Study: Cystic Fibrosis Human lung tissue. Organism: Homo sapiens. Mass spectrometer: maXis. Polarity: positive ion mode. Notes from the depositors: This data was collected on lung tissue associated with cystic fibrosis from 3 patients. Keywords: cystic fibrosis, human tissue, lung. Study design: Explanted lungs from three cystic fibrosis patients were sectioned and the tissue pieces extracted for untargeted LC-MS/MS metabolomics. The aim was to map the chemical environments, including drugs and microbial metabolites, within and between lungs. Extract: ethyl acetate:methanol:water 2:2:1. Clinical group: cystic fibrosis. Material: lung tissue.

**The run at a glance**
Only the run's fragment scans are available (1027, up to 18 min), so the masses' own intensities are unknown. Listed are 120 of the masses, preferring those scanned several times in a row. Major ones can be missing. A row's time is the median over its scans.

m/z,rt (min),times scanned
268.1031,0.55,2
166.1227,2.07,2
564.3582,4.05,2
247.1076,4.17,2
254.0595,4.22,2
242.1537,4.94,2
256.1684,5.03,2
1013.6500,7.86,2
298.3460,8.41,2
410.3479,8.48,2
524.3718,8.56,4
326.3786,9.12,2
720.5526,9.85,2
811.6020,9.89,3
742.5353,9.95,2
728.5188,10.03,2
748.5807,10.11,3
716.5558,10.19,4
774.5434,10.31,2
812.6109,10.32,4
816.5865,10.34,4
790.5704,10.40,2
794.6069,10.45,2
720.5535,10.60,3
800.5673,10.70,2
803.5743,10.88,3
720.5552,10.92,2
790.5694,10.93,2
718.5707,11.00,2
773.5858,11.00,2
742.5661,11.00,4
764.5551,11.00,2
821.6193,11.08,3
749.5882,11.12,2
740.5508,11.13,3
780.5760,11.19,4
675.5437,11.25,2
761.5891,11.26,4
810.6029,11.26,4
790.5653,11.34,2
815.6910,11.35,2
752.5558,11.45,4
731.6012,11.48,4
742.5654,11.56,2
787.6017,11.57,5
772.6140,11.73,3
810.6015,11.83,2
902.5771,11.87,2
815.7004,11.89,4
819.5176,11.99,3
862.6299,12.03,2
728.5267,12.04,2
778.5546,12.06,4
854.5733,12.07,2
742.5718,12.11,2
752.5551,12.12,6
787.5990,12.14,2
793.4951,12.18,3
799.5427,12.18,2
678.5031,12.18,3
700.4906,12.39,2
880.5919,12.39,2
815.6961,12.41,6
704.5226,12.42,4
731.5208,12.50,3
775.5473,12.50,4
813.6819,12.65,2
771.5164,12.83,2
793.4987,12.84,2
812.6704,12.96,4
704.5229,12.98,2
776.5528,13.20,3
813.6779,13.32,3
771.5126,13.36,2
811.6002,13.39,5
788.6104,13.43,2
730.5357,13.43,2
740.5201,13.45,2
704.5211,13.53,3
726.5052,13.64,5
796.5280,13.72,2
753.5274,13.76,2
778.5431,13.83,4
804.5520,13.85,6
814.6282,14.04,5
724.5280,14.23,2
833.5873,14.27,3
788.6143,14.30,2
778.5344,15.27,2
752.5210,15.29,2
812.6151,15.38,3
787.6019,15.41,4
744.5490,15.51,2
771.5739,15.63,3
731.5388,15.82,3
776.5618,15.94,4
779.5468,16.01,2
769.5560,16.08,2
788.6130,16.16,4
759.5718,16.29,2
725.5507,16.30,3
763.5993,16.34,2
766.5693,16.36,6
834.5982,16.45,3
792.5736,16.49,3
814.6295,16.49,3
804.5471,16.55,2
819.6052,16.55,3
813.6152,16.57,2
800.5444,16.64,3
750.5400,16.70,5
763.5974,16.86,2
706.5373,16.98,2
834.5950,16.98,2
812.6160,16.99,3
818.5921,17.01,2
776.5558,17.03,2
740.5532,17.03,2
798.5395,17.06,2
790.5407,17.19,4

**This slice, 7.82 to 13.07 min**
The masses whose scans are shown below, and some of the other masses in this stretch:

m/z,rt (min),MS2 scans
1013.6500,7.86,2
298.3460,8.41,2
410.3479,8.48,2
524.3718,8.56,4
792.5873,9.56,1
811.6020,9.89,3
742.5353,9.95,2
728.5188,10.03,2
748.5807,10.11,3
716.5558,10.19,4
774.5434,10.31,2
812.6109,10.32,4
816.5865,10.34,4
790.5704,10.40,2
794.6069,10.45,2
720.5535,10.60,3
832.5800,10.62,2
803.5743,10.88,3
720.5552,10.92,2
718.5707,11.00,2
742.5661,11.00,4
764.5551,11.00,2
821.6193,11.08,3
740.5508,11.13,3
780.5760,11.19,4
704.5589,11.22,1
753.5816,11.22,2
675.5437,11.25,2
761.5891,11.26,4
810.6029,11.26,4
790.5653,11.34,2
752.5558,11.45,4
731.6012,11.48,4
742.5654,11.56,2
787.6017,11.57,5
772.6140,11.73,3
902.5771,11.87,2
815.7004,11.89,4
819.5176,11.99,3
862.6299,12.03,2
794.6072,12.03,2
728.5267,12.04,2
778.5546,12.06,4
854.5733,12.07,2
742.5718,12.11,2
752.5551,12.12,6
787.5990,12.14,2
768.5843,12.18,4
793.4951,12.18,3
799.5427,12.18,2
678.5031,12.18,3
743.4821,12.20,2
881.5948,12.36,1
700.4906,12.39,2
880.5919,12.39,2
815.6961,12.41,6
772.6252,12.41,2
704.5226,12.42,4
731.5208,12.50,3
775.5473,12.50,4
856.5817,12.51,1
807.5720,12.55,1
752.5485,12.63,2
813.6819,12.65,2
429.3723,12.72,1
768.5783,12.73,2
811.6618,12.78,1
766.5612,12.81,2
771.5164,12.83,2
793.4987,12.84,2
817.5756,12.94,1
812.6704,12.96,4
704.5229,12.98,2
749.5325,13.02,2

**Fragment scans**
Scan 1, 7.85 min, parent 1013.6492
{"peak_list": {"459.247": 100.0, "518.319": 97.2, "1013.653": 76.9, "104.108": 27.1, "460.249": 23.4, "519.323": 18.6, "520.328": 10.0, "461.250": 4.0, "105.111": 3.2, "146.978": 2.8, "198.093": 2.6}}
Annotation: Ion formula C48H100N2NaO14P2+; adduct and structure open.

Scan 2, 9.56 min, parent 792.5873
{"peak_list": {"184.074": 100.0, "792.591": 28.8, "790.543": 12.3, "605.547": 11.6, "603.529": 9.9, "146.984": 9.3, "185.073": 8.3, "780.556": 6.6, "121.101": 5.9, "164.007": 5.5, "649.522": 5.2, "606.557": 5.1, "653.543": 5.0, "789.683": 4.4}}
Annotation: Ion C46H83NO7P+, likely [M+H]+ of C46H82NO7P; structure open.
Peak formulas, by exact mass:
121.101 C9H13+
792.591 precursor

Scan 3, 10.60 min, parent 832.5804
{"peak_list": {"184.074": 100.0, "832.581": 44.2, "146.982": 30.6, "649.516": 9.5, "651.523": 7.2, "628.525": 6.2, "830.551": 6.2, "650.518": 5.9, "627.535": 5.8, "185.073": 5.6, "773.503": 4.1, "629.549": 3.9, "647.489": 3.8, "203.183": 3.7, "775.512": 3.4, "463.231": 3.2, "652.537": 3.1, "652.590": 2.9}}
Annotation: Best ion formula, uncertain: C46H84NNaO8P+. Class: Glycerophospholipids.

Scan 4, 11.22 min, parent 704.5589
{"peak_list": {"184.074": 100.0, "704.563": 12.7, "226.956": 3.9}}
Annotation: Likely the lipid PC O-31:1 (C39H78NO7P, [M+H]+). A better scan would help confirm this.

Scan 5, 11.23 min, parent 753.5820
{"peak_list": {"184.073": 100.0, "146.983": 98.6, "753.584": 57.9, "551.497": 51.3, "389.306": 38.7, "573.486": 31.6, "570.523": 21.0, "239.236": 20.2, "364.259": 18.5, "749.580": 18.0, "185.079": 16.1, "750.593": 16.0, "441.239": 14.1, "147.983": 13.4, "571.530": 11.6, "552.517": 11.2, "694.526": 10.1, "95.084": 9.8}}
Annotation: Best ion formula, uncertain: C41H83N2NaO6P+. This ion alone may not settle the call.
Peak formulas, by exact mass:
239.236 C16H31O+
441.239 C21H39NaO6P+
753.584 precursor

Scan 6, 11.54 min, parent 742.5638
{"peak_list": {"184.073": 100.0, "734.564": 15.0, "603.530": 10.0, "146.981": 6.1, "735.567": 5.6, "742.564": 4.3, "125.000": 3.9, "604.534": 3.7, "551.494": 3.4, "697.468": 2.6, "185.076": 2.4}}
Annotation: Best ion formula, uncertain: C40H82NNaO7P+. This ion alone may not settle the call.

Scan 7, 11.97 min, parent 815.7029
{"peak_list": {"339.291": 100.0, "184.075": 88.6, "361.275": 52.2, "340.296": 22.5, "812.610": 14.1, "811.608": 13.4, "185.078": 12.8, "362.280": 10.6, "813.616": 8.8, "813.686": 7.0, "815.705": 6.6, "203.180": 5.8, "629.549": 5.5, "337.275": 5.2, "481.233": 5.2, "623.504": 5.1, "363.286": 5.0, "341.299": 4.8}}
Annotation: Ion C47H96N2O6P+, likely [M+H]+ of C47H95N2O6P; structure open. A better scan would help confirm this.
Peak formulas, by exact mass:
203.180 C15H23+
815.705 precursor

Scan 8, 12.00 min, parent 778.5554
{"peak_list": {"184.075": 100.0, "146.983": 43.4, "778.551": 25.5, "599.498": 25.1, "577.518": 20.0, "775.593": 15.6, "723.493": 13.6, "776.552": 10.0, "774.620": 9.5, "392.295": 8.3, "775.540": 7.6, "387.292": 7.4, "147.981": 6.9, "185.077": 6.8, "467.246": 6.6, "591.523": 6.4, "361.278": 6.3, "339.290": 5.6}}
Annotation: A weak lead: PS 35:0, C41H80NO10P, [M+H]+. A better scan would help confirm this.
Peak formulas, by exact mass:
147.981 C3H3NO4P+
339.290 C21H39O3+
387.292 C25H39O3+
467.246 C21H40O9P+

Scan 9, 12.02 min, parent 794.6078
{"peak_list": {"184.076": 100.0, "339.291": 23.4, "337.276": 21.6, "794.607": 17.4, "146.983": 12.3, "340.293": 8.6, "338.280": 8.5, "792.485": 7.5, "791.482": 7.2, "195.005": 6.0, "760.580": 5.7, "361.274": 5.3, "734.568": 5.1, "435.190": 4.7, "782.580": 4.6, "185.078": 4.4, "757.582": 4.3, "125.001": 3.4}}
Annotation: Ion C46H85NO7P+, likely [M+H]+ of C46H84NO7P; structure open. Class: Glycerophospholipids.
Peak formulas, by exact mass:
195.005 C5H8O6P+
337.276 C21H37O3+
339.291 C21H39O3+
361.274 C23H37O3+
794.607 precursor

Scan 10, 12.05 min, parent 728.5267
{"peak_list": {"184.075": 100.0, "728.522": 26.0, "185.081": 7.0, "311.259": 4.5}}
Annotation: Ion C40H75NO8P+, likely [M+H]+ of C40H74NO8P; structure open. Class: Glycerophospholipids. A better scan would help confirm this.
Peak formulas, by exact mass:
311.259 C19H35O3+
728.522 precursor

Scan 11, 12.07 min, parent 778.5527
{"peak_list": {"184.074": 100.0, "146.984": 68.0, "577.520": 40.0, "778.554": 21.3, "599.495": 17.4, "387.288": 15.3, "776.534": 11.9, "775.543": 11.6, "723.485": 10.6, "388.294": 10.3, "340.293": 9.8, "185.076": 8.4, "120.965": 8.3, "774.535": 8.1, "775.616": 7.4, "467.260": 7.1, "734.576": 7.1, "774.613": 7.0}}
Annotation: A weak lead: PS 35:0, C41H80NO10P, [M+H]+. A better scan would help confirm this.
Peak formulas, by exact mass:
387.288 C25H39O3+
577.520 C37H69O4+
734.576 C40H81NO8P+ (loss of CO2)
778.554 precursor

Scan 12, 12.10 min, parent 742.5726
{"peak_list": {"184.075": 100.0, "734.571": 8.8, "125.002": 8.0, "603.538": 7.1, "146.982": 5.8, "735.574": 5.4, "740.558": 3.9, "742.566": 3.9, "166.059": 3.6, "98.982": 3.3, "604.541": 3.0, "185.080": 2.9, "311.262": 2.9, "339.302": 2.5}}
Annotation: Ion C42H81NO7P+, likely [M+H]+ of C42H80NO7P; structure open. A better scan would help confirm this.
Peak formulas, by exact mass:
603.538 C39H71O4+

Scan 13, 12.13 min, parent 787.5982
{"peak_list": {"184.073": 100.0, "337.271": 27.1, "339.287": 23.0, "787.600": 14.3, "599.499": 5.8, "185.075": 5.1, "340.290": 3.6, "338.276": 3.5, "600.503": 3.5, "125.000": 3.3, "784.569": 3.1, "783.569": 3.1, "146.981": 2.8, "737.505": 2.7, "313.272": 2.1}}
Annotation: Best ion formula, uncertain: C44H85NO8P+. What was isolated is the M+1 isotope of that ion.

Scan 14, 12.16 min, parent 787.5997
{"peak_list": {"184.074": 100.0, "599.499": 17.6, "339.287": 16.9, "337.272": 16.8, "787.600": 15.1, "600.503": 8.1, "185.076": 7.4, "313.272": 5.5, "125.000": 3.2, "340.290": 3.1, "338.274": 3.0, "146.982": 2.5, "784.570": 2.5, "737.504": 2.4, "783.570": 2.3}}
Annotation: Best ion formula, uncertain: C44H85NO8P+. What was isolated is the M+1 isotope of that ion.

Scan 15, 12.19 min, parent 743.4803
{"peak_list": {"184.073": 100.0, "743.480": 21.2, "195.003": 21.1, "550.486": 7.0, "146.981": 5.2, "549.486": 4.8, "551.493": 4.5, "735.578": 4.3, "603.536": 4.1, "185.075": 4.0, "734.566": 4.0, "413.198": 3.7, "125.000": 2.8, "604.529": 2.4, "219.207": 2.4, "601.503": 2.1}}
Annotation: Tentative formulas, best first: C38H73NaO10P+ 0.34.

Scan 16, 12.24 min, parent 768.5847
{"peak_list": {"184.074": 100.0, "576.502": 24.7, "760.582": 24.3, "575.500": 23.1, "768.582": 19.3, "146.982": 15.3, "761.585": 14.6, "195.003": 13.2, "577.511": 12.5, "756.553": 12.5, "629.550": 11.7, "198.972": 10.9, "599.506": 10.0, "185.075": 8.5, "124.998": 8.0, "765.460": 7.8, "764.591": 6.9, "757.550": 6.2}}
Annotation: Best ion formula, uncertain: C44H83NO7P+. Class: Glycerophospholipids.
Peak formulas, by exact mass:
576.502 C36H66NO4+
599.506 C39H67O4+

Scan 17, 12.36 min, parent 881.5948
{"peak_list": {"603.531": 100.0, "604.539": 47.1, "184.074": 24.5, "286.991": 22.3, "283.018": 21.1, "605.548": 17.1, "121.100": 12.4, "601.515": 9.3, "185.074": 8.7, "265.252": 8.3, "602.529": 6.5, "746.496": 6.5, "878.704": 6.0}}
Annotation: Best ion formula, uncertain: C45H87NO13P+. What was isolated is the M+1 isotope of that ion.

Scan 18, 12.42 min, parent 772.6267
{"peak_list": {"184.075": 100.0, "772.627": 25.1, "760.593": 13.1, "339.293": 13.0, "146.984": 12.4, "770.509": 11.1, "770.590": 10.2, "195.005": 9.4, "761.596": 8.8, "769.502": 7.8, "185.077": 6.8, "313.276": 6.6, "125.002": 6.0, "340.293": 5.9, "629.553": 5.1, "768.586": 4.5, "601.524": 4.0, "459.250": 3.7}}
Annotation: A weak lead: PC O-36:2, C44H86NO7P, [M+H]+. A better scan would help confirm this.
Peak formulas, by exact mass:
195.005 C5H8O6P+
313.276 C19H37O3+
629.553 C41H73O4+
772.627 precursor

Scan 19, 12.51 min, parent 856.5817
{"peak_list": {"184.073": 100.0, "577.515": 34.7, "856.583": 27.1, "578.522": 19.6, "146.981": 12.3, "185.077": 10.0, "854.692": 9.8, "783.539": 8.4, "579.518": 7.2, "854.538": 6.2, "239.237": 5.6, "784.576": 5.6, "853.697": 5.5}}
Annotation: Ion C50H83NO8P+, likely [M+H]+ of C50H82NO8P; structure open. Class: Glycerophospholipids.
Peak formulas, by exact mass:
239.237 C16H31O+
783.539 C47H76O7P+ (loss of C3H7NO)
856.583 precursor

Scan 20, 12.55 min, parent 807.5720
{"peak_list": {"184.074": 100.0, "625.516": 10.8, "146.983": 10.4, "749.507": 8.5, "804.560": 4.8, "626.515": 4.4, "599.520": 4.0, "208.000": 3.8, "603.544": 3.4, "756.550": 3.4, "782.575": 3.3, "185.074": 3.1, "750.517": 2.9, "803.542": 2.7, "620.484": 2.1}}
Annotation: Likely the lipid PC 38:6 (C46H80NO8P, [M+H]+). What was isolated is the M+1 isotope of that ion.

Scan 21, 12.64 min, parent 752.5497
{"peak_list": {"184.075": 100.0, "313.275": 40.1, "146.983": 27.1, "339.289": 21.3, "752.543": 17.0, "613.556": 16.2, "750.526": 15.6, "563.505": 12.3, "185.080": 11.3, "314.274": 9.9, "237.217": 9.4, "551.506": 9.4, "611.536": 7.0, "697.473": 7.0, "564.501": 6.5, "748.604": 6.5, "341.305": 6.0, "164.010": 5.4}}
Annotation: Best ion formula, uncertain: C43H79NO7P+. Class: Glycerophospholipids. A better scan would help confirm this.
Peak formulas, by exact mass:
164.010 C4H7NO4P+
313.275 C19H37O3+
339.289 C21H39O3+
341.305 C21H41O3+
551.506 C35H67O4+
563.505 C36H67O4+
564.501 C35H66NO4+

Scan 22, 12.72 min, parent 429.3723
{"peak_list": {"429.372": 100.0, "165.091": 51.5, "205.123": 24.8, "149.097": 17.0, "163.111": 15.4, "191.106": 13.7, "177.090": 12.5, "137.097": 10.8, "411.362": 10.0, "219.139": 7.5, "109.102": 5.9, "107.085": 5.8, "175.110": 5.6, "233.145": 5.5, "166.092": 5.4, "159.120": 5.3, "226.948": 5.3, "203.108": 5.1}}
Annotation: Ion formula C29H49O2+; adduct and structure open. Class: Prenol lipids.
Peak formulas, by exact mass:
107.085 C8H11+
109.102 C8H13+
137.097 C9H13O+
149.097 C10H13O+
163.111 C11H15O+
165.091 C10H13O2+
177.090 C11H13O2+
191.106 C12H15O2+
203.108 C13H15O2+
205.123 C13H17O2+
219.139 C14H19O2+
411.362 C29H47O+ (loss of H2O)
429.372 precursor
Candidates for C29H48O2 [M+H]+, with the chance of each:
Cc1c(C)c2c(c(C)c1O)CCC(C)(C=CCC(C)CCCC(C)CCCC(C)C)O2, p=0.26
not listed, p=0.74

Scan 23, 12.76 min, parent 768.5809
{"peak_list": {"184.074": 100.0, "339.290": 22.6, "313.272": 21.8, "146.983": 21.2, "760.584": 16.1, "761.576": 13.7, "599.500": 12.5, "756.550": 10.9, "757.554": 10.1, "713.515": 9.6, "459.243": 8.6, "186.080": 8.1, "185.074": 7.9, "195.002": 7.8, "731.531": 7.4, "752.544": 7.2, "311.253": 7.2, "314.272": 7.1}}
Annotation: A weak lead: PC O-36:4, C44H82NO7P, [M+H]+. A better scan would help confirm this.
Peak formulas, by exact mass:
313.272 C19H37O3+
314.272 C18H36NO3+
339.290 C21H39O3+
599.500 C39H67O4+

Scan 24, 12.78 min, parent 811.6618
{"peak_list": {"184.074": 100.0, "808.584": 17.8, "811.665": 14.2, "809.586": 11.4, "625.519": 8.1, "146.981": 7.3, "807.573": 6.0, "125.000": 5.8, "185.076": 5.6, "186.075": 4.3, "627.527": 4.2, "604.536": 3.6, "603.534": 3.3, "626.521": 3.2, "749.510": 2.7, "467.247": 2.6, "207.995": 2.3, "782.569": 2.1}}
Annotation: Ion C47H92N2O6P+, likely [M+H]+ of C47H91N2O6P; structure open.

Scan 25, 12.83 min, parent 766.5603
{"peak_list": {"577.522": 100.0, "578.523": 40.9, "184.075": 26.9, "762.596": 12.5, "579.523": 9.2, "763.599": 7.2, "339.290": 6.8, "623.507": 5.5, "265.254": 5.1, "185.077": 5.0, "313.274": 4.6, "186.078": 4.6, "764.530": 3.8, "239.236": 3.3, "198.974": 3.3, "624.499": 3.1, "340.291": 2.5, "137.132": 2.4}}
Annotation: phosphatidylglycerol (or its isomer BMP); PG 34:1; C40H77O10P; [M+NH4]+.
Peak formulas, by exact mass:
265.254 C18H33O+
313.274 C19H37O3+
339.290 C21H39O3+
577.522 C37H69O4+

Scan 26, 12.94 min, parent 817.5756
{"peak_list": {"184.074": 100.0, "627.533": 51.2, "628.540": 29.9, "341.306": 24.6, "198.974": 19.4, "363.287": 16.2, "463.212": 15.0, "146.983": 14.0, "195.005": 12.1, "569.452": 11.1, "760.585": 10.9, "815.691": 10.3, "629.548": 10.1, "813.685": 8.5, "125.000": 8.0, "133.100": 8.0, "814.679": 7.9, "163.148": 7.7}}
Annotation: A weak lead: PC 36:3;O2, C44H82NO10P, [M+H]+. What was isolated is the M+1 isotope of that ion.

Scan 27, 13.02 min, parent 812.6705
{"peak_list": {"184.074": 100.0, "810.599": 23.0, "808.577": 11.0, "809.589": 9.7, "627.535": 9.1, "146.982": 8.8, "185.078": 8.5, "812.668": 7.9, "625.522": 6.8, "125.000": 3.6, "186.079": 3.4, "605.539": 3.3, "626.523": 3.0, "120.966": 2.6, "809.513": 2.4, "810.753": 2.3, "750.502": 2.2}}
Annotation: A weak lead: SM 42:3;O2, C47H91N2O6P, [M+H]+. What was isolated is the M+1 isotope of that ion.

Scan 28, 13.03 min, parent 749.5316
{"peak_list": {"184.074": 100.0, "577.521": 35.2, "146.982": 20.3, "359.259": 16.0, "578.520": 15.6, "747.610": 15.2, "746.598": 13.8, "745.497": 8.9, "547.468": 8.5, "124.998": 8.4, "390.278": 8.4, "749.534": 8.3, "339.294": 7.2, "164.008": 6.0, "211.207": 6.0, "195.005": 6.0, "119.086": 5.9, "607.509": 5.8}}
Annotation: Unknown.

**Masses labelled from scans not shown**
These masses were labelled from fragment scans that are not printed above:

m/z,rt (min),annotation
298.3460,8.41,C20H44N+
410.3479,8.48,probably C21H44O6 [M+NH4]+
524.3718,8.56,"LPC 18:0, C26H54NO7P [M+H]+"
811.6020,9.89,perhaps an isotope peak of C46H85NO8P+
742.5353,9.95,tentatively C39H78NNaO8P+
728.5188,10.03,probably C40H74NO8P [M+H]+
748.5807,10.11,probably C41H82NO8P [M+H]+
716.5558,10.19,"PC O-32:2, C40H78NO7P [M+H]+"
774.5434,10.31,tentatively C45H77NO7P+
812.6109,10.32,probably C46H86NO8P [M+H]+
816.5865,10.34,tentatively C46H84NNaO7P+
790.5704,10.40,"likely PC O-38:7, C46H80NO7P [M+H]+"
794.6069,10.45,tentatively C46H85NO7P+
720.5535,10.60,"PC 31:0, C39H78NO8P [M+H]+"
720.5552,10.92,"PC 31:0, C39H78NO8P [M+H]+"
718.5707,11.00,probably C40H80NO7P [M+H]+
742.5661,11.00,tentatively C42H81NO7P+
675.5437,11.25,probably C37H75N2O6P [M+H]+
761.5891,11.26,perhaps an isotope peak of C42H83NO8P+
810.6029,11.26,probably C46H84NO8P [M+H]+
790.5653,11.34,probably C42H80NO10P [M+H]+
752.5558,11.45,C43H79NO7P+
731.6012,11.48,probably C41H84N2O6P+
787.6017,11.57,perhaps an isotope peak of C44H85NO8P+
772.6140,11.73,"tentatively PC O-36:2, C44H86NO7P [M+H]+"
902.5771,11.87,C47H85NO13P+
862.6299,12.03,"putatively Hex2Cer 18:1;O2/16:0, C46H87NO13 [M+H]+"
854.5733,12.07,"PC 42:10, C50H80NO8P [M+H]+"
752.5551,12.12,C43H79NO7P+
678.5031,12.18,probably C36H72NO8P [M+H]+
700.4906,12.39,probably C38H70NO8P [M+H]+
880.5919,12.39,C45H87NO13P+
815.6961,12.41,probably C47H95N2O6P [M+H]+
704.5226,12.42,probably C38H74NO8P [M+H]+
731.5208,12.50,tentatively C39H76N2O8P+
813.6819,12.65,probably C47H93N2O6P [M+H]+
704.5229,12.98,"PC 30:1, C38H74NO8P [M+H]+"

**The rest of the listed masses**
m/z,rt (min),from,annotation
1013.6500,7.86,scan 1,probably C48H100N2NaO14P2+
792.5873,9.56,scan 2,probably C46H82NO7P [M+H]+
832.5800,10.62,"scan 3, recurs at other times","tentatively C46H84NNaO8P+ (perhaps background, or a peak's tail)"
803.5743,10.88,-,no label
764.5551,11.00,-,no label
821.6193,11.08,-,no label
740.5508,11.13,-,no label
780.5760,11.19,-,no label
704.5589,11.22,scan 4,"likely PC O-31:1, C39H78NO7P [M+H]+"
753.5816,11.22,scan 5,tentatively C41H83N2NaO6P+
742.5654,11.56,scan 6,tentatively C40H82NNaO7P+
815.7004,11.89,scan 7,probably C47H95N2O6P [M+H]+
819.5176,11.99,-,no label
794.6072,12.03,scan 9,probably C46H84NO7P [M+H]+
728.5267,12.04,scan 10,probably C40H74NO8P [M+H]+
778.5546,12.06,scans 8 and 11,"tentatively PS 35:0, C41H80NO10P [M+H]+"
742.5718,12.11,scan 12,probably C42H80NO7P [M+H]+
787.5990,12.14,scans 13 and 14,perhaps an isotope peak of C44H85NO8P+
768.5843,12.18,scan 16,tentatively C44H83NO7P+
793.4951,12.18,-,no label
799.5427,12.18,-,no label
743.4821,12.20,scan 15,no label
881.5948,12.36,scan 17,perhaps an isotope peak of C45H87NO13P+
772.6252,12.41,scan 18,"tentatively PC O-36:2, C44H86NO7P [M+H]+"
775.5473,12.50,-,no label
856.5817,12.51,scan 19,probably C50H82NO8P [M+H]+
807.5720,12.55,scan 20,perhaps an isotope peak of C46H81NO8P+
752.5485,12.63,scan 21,tentatively C43H79NO7P+
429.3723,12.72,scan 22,C29H49O2+
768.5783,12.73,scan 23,"tentatively PC O-36:4, C44H82NO7P [M+H]+"
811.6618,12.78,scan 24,probably C47H91N2O6P [M+H]+
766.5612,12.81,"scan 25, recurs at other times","PG 34:1 or its isomer BMP, C40H77O10P [M+NH4]+ (perhaps background, or a peak's tail)"
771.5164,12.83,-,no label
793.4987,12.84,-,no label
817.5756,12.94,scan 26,perhaps an isotope peak of C44H83NO10P+
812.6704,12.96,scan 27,perhaps an isotope peak of C47H92N2O6P+
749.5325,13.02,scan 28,no label